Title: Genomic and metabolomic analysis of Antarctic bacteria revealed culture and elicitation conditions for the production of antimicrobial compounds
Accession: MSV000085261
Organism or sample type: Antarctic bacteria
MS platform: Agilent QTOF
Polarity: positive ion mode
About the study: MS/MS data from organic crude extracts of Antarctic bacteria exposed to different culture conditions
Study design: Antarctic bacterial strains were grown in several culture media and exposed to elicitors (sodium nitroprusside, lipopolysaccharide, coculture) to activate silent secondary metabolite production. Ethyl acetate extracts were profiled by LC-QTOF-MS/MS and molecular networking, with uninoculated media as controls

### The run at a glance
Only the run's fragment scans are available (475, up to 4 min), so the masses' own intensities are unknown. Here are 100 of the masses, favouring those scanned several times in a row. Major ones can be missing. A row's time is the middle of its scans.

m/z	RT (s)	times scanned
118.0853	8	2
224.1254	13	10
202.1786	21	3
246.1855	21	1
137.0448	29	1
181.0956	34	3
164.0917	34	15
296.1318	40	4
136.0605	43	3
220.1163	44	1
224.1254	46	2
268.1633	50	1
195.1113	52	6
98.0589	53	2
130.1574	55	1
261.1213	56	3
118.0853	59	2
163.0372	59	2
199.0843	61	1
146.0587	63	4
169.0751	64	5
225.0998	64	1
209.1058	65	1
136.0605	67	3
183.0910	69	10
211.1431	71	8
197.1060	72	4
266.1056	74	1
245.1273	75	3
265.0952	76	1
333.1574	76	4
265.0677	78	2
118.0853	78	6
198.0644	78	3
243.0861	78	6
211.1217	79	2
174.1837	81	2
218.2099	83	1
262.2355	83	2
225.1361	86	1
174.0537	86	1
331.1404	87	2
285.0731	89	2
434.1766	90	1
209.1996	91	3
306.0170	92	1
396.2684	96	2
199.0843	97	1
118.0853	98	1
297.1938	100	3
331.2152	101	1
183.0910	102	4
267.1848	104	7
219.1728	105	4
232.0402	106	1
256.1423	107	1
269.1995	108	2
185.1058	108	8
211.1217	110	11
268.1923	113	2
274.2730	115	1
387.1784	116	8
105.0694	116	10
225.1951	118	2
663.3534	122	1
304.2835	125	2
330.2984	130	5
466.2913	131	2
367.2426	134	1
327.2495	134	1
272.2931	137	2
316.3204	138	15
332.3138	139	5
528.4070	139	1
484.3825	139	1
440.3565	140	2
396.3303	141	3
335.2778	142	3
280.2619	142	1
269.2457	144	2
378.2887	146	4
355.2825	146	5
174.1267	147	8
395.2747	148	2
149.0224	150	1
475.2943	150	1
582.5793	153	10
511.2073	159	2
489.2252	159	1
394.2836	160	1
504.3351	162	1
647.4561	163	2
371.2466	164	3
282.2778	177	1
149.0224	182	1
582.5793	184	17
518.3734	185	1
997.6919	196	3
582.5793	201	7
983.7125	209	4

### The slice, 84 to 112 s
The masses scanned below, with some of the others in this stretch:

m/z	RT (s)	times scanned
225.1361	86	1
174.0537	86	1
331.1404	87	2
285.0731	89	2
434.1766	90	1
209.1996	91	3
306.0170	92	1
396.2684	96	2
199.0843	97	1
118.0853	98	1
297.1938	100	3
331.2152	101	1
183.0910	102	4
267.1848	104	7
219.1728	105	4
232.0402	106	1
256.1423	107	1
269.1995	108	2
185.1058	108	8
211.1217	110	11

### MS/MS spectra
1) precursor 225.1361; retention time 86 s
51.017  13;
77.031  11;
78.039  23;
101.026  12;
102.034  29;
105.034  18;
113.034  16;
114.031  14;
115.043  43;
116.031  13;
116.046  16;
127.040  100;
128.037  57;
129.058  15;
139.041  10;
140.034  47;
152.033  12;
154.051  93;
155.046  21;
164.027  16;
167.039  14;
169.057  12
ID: Likely formula C15H16N2 ([M+H]+, ion C15H17N2+). A better scan would help confirm this. (p = 0.78).
Peak formulas, by exact mass: m/z 102.034 C7H4N+
Candidates for C15H16N2 [M+H]+, with the chance of each: 1-butyl-9H-pyrido[3,4-b]indole, CCCCc1nccc2c1[nH]c1ccccc12, p=21% | 1-(2-methylpropyl)-9H-pyrido[3,4-b]indole, CC(C)Cc1nccc2c1[nH]c1ccccc12, p=15% | other, p=64%

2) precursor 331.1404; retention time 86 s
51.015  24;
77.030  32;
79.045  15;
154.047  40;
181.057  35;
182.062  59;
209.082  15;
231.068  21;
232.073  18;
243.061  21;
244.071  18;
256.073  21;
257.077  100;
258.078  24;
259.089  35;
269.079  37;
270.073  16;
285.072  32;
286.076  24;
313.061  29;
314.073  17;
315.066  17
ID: Best ion formula, uncertain: C19H20N2NaO2+. Another ion of the same compound would help confirm this. Some main peaks are unassigned, so the spectrum may be mixed.

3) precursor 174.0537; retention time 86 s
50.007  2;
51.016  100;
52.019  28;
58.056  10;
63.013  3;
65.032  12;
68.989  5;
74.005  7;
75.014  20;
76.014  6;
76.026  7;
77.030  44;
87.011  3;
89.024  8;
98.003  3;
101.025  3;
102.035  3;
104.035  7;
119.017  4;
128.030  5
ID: Ion formula C10H8NO2+; adduct and structure open. A better scan would help confirm this. Some main peaks are unassigned, so the spectrum may be mixed.

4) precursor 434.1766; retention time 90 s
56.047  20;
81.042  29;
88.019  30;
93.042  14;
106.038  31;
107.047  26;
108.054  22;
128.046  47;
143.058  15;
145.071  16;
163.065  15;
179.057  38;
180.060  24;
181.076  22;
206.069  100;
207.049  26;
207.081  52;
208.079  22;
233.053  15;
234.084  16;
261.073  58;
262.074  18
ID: No formula scored well. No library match.

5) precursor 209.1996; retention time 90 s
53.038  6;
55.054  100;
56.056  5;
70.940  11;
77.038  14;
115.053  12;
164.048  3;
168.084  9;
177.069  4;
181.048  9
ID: Best ion formula, uncertain: C13H25N2+. (p = 0.67).
Peak formulas, by exact mass: m/z 53.038 C4H5+ | m/z 55.054 C4H7+ | m/z 77.038 C6H5+
Candidates for C13H24N2 [M+H]+, with the chance of each: N,N'-dicyclohexylmethanimidamide, C(=NC1CCCCC1)NC1CCCCC1, p=13% | other, p=87%

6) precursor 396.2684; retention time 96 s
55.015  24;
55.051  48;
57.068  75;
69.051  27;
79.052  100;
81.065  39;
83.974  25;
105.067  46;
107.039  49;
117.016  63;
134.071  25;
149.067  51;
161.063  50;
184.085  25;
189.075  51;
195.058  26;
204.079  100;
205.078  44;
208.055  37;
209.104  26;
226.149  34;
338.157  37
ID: Low-mass fragments fit 57.068 C4H9+. No formula scored well. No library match.

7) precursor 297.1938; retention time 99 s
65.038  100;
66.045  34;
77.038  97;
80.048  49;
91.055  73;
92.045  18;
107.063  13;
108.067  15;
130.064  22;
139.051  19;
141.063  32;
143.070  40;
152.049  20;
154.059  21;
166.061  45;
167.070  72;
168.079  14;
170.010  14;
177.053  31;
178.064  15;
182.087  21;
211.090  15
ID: Best ion formula, uncertain: C19H25N2O+. A better scan would help confirm this.

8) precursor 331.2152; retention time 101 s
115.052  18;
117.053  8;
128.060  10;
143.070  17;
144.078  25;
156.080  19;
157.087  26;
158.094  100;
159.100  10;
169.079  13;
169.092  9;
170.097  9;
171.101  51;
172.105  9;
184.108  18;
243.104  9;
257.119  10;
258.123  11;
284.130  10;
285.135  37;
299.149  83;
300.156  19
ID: Best ion formula, uncertain: C23H27N2+. A better scan would help confirm this. Some main peaks are unassigned, so the spectrum may be mixed.

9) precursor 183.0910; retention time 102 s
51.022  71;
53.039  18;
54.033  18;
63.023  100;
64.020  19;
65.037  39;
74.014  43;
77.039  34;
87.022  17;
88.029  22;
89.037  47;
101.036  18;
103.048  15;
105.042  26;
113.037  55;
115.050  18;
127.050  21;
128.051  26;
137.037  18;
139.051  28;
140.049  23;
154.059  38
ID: Likely formula C12H10N2 ([M+H]+, ion C12H11N2+). (p = 0.97).
Peak formulas, by exact mass: m/z 51.022 C4H3+ | m/z 53.039 C4H5+ | m/z 54.033 C3H4N+ | m/z 63.023 C5H3+ | m/z 65.037 C5H5+ | m/z 77.039 C6H5+ | m/z 89.037 C7H5+ | m/z 113.037 C9H5+ | m/z 140.049 C10H6N+
Candidates for C12H10N2 [M+H]+, with the chance of each: 5,10-dihydrophenazine, c1ccc2c(c1)Nc1ccccc1N2, p=7% | 9H-carbazol-3-amine, Nc1ccc2[nH]c3ccccc3c2c1, p=5% | other, p=88%

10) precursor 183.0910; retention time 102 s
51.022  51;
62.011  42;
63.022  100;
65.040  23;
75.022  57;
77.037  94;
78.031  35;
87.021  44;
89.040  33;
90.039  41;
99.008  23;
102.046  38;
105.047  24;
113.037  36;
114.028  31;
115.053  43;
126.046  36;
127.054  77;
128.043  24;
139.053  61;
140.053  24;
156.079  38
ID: Likely formula C12H10N2 ([M+H]+, ion C12H11N2+). (p = 0.95).
Peak formulas, by exact mass: m/z 51.022 C4H3+ | m/z 63.022 C5H3+ | m/z 65.040 C5H5+ | m/z 77.037 C6H5+ | m/z 115.053 C9H7+ | m/z 127.054 C10H7+ | m/z 139.053 C11H7+ | m/z 156.079 C11H10N+
Candidates for C12H10N2 [M+H]+, with the chance of each: 5,10-dihydrophenazine, c1ccc2c(c1)Nc1ccccc1N2, p=7% | 9H-carbazol-3-amine, Nc1ccc2[nH]c3ccccc3c2c1, p=5% | other, p=88%

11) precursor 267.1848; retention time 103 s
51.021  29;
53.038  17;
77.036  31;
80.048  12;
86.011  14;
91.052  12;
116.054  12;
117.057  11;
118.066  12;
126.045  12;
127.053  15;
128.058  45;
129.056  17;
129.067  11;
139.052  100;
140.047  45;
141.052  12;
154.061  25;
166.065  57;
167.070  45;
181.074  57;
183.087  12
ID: Likely calcium adduct ion: CaC14H29NO+. (p = 0.55)

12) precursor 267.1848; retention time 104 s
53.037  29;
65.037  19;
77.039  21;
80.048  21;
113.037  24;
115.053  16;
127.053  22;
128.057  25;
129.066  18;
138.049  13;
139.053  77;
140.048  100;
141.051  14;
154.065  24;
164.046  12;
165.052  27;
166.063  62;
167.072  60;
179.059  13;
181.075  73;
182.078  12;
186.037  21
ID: Likely calcium adduct ion: CaC14H29NO+. (p = 0.55)

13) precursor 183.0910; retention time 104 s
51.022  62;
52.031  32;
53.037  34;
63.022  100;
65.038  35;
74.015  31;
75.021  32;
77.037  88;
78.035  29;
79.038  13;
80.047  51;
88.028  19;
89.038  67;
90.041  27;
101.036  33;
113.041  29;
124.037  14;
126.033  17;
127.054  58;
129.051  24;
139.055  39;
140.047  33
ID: Likely formula C12H10N2 ([M+H]+, ion C12H11N2+). (p = 0.95).
Peak formulas, by exact mass: m/z 51.022 C4H3+ | m/z 53.037 C4H5+ | m/z 63.022 C5H3+ | m/z 65.038 C5H5+ | m/z 77.037 C6H5+ | m/z 78.035 C5H4N+ | m/z 89.038 C7H5+ | m/z 127.054 C10H7+ | m/z 139.055 C11H7+
Candidates for C12H10N2 [M+H]+, with the chance of each: 5,10-dihydrophenazine, c1ccc2c(c1)Nc1ccccc1N2, p=7% | 9H-carbazol-3-amine, Nc1ccc2[nH]c3ccccc3c2c1, p=5% | other, p=88%

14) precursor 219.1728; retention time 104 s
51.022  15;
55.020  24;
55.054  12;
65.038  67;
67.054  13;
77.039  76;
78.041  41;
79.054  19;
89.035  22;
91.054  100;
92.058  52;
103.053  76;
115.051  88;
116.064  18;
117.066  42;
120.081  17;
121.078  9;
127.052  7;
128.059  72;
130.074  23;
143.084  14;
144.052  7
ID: Low-mass fragments fit 91.054 C7H7+, 79.054 C6H7+, 77.039 C6H5+, 67.054 C5H7+, 55.054 C4H7+. Possible markers: 91.054 (benzyl or tropylium). No formula scored well. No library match.

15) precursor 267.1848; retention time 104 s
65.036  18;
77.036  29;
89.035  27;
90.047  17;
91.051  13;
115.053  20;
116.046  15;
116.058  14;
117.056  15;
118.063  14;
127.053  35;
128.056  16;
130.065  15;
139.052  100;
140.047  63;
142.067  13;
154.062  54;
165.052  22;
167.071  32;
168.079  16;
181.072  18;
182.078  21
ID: Likely calcium adduct ion: CaC14H29NO+. (p = 0.55)

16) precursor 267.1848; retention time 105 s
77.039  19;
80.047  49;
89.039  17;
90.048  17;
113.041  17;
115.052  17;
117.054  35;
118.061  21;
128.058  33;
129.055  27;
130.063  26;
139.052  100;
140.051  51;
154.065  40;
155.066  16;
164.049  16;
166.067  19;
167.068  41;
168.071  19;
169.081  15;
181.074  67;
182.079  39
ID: Likely calcium adduct ion: CaC14H29NO+. (p = 0.55)

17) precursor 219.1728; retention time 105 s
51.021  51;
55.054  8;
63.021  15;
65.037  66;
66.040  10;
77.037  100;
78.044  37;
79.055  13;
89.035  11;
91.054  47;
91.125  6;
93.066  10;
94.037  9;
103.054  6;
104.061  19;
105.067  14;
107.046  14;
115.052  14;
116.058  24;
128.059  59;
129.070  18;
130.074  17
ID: Ion formula C15H23O+; adduct and structure open. A better scan would help confirm this. Some main peaks are unassigned, so the spectrum may be mixed.

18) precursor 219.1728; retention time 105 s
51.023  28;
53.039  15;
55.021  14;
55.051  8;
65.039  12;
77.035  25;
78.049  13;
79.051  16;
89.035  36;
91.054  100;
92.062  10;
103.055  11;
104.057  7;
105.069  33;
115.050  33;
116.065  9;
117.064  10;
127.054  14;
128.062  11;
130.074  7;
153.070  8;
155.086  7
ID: Likely formula C15H22O ([M+H]+, ion C15H23O+). A better scan would help confirm this. (p = 0.75).
Peak formulas, by exact mass: m/z 51.023 C4H3+ | m/z 53.039 C4H5+ | m/z 65.039 C5H5+ | m/z 91.054 C7H7+ | m/z 103.055 C8H7+ | m/z 105.069 C8H9+

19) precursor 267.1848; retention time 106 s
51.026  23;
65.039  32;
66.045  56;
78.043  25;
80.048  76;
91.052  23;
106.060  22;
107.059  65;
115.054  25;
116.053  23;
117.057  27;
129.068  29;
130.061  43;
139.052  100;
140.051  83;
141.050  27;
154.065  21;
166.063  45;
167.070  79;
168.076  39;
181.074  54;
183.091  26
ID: Ion formula C18H23N2+; adduct and structure open. A better scan would help confirm this.

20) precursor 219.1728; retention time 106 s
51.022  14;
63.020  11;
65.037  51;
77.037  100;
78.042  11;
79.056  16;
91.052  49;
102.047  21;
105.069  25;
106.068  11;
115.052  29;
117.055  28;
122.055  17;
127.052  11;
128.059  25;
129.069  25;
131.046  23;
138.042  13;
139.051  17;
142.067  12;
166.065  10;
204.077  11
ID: Ion formula C15H23O+; adduct and structure open. A better scan would help confirm this. Some main peaks are unassigned, so the spectrum may be mixed.

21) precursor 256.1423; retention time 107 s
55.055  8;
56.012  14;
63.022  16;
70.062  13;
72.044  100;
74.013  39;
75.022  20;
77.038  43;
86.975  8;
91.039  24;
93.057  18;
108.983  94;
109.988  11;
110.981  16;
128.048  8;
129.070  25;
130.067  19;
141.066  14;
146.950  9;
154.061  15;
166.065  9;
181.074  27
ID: Low-mass fragments fit 72.044 C3H6NO+, 56.012 C2H2NO+, 55.055 C4H7+. No formula scored well. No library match.

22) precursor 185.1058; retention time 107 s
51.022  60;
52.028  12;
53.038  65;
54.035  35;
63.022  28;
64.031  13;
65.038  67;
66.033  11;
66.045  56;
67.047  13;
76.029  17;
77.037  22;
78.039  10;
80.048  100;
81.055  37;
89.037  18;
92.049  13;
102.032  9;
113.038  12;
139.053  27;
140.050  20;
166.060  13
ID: Likely formula C12H12N2 ([M+H]+, ion C12H13N2+). (p = 0.97).
Peak formulas, by exact mass: m/z 51.022 C4H3+ | m/z 53.038 C4H5+ | m/z 54.035 C3H4N+ | m/z 63.022 C5H3+ | m/z 65.038 C5H5+ | m/z 66.033 C4H4N+ | m/z 77.037 C6H5+ | m/z 80.048 C5H6N+ | m/z 92.049 C6H6N+ | m/z 102.032 C7H4N+ | m/z 113.038 C9H5+ | m/z 139.053 C11H7+ | m/z 140.050 C10H6N+

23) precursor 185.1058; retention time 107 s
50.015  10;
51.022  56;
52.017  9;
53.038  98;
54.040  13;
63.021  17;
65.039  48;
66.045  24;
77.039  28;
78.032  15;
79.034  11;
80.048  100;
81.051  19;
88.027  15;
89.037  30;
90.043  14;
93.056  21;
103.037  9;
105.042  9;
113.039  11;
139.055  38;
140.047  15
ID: Likely formula C12H12N2 ([M+H]+, ion C12H13N2+). (p = 0.98).
Peak formulas, by exact mass: m/z 51.022 C4H3+ | m/z 52.017 C3H2N+ | m/z 53.038 C4H5+ | m/z 65.039 C5H5+ | m/z 77.039 C6H5+ | m/z 78.032 C5H4N+ | m/z 80.048 C5H6N+ | m/z 89.037 C7H5+ | m/z 113.039 C9H5+ | m/z 139.055 C11H7+

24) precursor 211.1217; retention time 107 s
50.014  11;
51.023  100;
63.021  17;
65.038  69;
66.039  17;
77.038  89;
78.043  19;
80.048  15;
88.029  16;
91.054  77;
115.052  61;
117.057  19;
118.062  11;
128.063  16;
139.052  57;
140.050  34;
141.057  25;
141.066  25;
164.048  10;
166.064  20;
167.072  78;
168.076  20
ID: Likely formula C14H14N2 ([M+H]+, ion C14H15N2+). (p = 0.87).
Peak formulas, by exact mass: m/z 51.023 C4H3+ | m/z 63.021 C5H3+ | m/z 65.038 C5H5+ | m/z 77.038 C6H5+ | m/z 80.048 C5H6N+ | m/z 91.054 C7H7+ | m/z 139.052 C11H7+ | m/z 140.050 C10H6N+ | m/z 166.064 C12H8N+
Candidates for C14H14N2 [M+H]+, with the chance of each: N,N-diphenylaziridin-1-amine, c1ccc(N(c2ccccc2)N2CC2)cc1, p=7% | 2-ethenyl-1,1-diphenylhydrazine, C=CNN(c1ccccc1)c1ccccc1, p=5% | other, p=88%

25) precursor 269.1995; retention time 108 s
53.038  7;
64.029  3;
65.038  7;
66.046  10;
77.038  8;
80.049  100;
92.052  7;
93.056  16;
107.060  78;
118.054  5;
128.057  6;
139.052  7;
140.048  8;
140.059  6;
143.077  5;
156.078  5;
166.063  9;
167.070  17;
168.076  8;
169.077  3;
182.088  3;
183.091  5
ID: [M+H]+ of C18H24N2, probably 6PPD, CC(C)CC(C)Nc1ccc(Nc2ccccc2)cc1. (p = 0.88). Class: Organonitrogen compounds.
Peak formulas, by exact mass: m/z 53.038 C4H5+ | m/z 65.038 C5H5+ | m/z 77.038 C6H5+ phenyl | m/z 80.049 C5H6N+ | m/z 107.060 C6H7N2+ | m/z 140.048 C10H6N+ | m/z 183.091 C12H11N2+
Candidates for C18H24N2 [M+H]+, with the chance of each: 6PPD, CC(C)CC(C)Nc1ccc(Nc2ccccc2)cc1, p=88% | 4-N-hexan-2-yl-1-N-phenylbenzene-1,4-diamine, CCCCC(C)Nc1ccc(Nc2ccccc2)cc1, p=4% | other, p=8%

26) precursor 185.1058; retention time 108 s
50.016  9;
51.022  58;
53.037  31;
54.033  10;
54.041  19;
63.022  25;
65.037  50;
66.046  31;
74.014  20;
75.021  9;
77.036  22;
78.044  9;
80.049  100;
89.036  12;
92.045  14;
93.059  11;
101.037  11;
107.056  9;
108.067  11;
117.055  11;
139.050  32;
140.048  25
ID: Likely formula C12H12N2 ([M+H]+, ion C12H13N2+). (p = 0.97).
Peak formulas, by exact mass: m/z 51.022 C4H3+ | m/z 53.037 C4H5+ | m/z 54.033 C3H4N+ | m/z 63.022 C5H3+ | m/z 65.037 C5H5+ | m/z 80.049 C5H6N+ | m/z 101.037 C8H5+ | m/z 140.048 C10H6N+

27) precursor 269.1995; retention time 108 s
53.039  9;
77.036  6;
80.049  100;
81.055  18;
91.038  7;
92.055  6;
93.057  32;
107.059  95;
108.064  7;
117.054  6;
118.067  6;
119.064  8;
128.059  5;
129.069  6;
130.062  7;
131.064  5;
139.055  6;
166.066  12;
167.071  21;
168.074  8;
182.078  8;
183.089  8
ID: [M+H]+ of C18H24N2, probably 6PPD, CC(C)CC(C)Nc1ccc(Nc2ccccc2)cc1. (p = 0.88).
Peak formulas, by exact mass: m/z 53.039 C4H5+ | m/z 80.049 C5H6N+ | m/z 107.059 C6H7N2+ | m/z 129.069 C10H9+ | m/z 139.055 C11H7+
Candidates for C18H24N2 [M+H]+, with the chance of each: 6PPD, CC(C)CC(C)Nc1ccc(Nc2ccccc2)cc1, p=88% | 4-N-hexan-2-yl-1-N-phenylbenzene-1,4-diamine, CCCCC(C)Nc1ccc(Nc2ccccc2)cc1, p=4% | other, p=8%

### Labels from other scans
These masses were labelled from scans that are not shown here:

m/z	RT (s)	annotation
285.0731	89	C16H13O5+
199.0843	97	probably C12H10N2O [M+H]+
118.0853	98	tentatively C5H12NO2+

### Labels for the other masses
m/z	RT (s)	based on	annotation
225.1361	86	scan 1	probably C15H16N2 [M+H]+
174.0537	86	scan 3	probably C10H8NO2+ (the spectrum may be mixed)
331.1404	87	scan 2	tentatively C19H20N2NaO2+ (the spectrum may be mixed)
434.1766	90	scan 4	no label
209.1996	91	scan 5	tentatively C13H25N2+
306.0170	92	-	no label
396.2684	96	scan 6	no label
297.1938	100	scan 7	tentatively C19H25N2O+
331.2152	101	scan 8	tentatively C23H27N2+ (the spectrum may be mixed)
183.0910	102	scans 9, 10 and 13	probably C12H10N2 [M+H]+
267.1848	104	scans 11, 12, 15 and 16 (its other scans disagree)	probably a calcium adduct ion
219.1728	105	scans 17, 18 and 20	probably C15H22O [M+H]+
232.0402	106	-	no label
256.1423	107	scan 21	no label
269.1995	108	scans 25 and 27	likely 6PPD, C18H24N2 [M+H]+, usually a lab contaminant
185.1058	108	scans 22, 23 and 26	probably C12H12N2 [M+H]+
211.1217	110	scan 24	probably C14H14N2 [M+H]+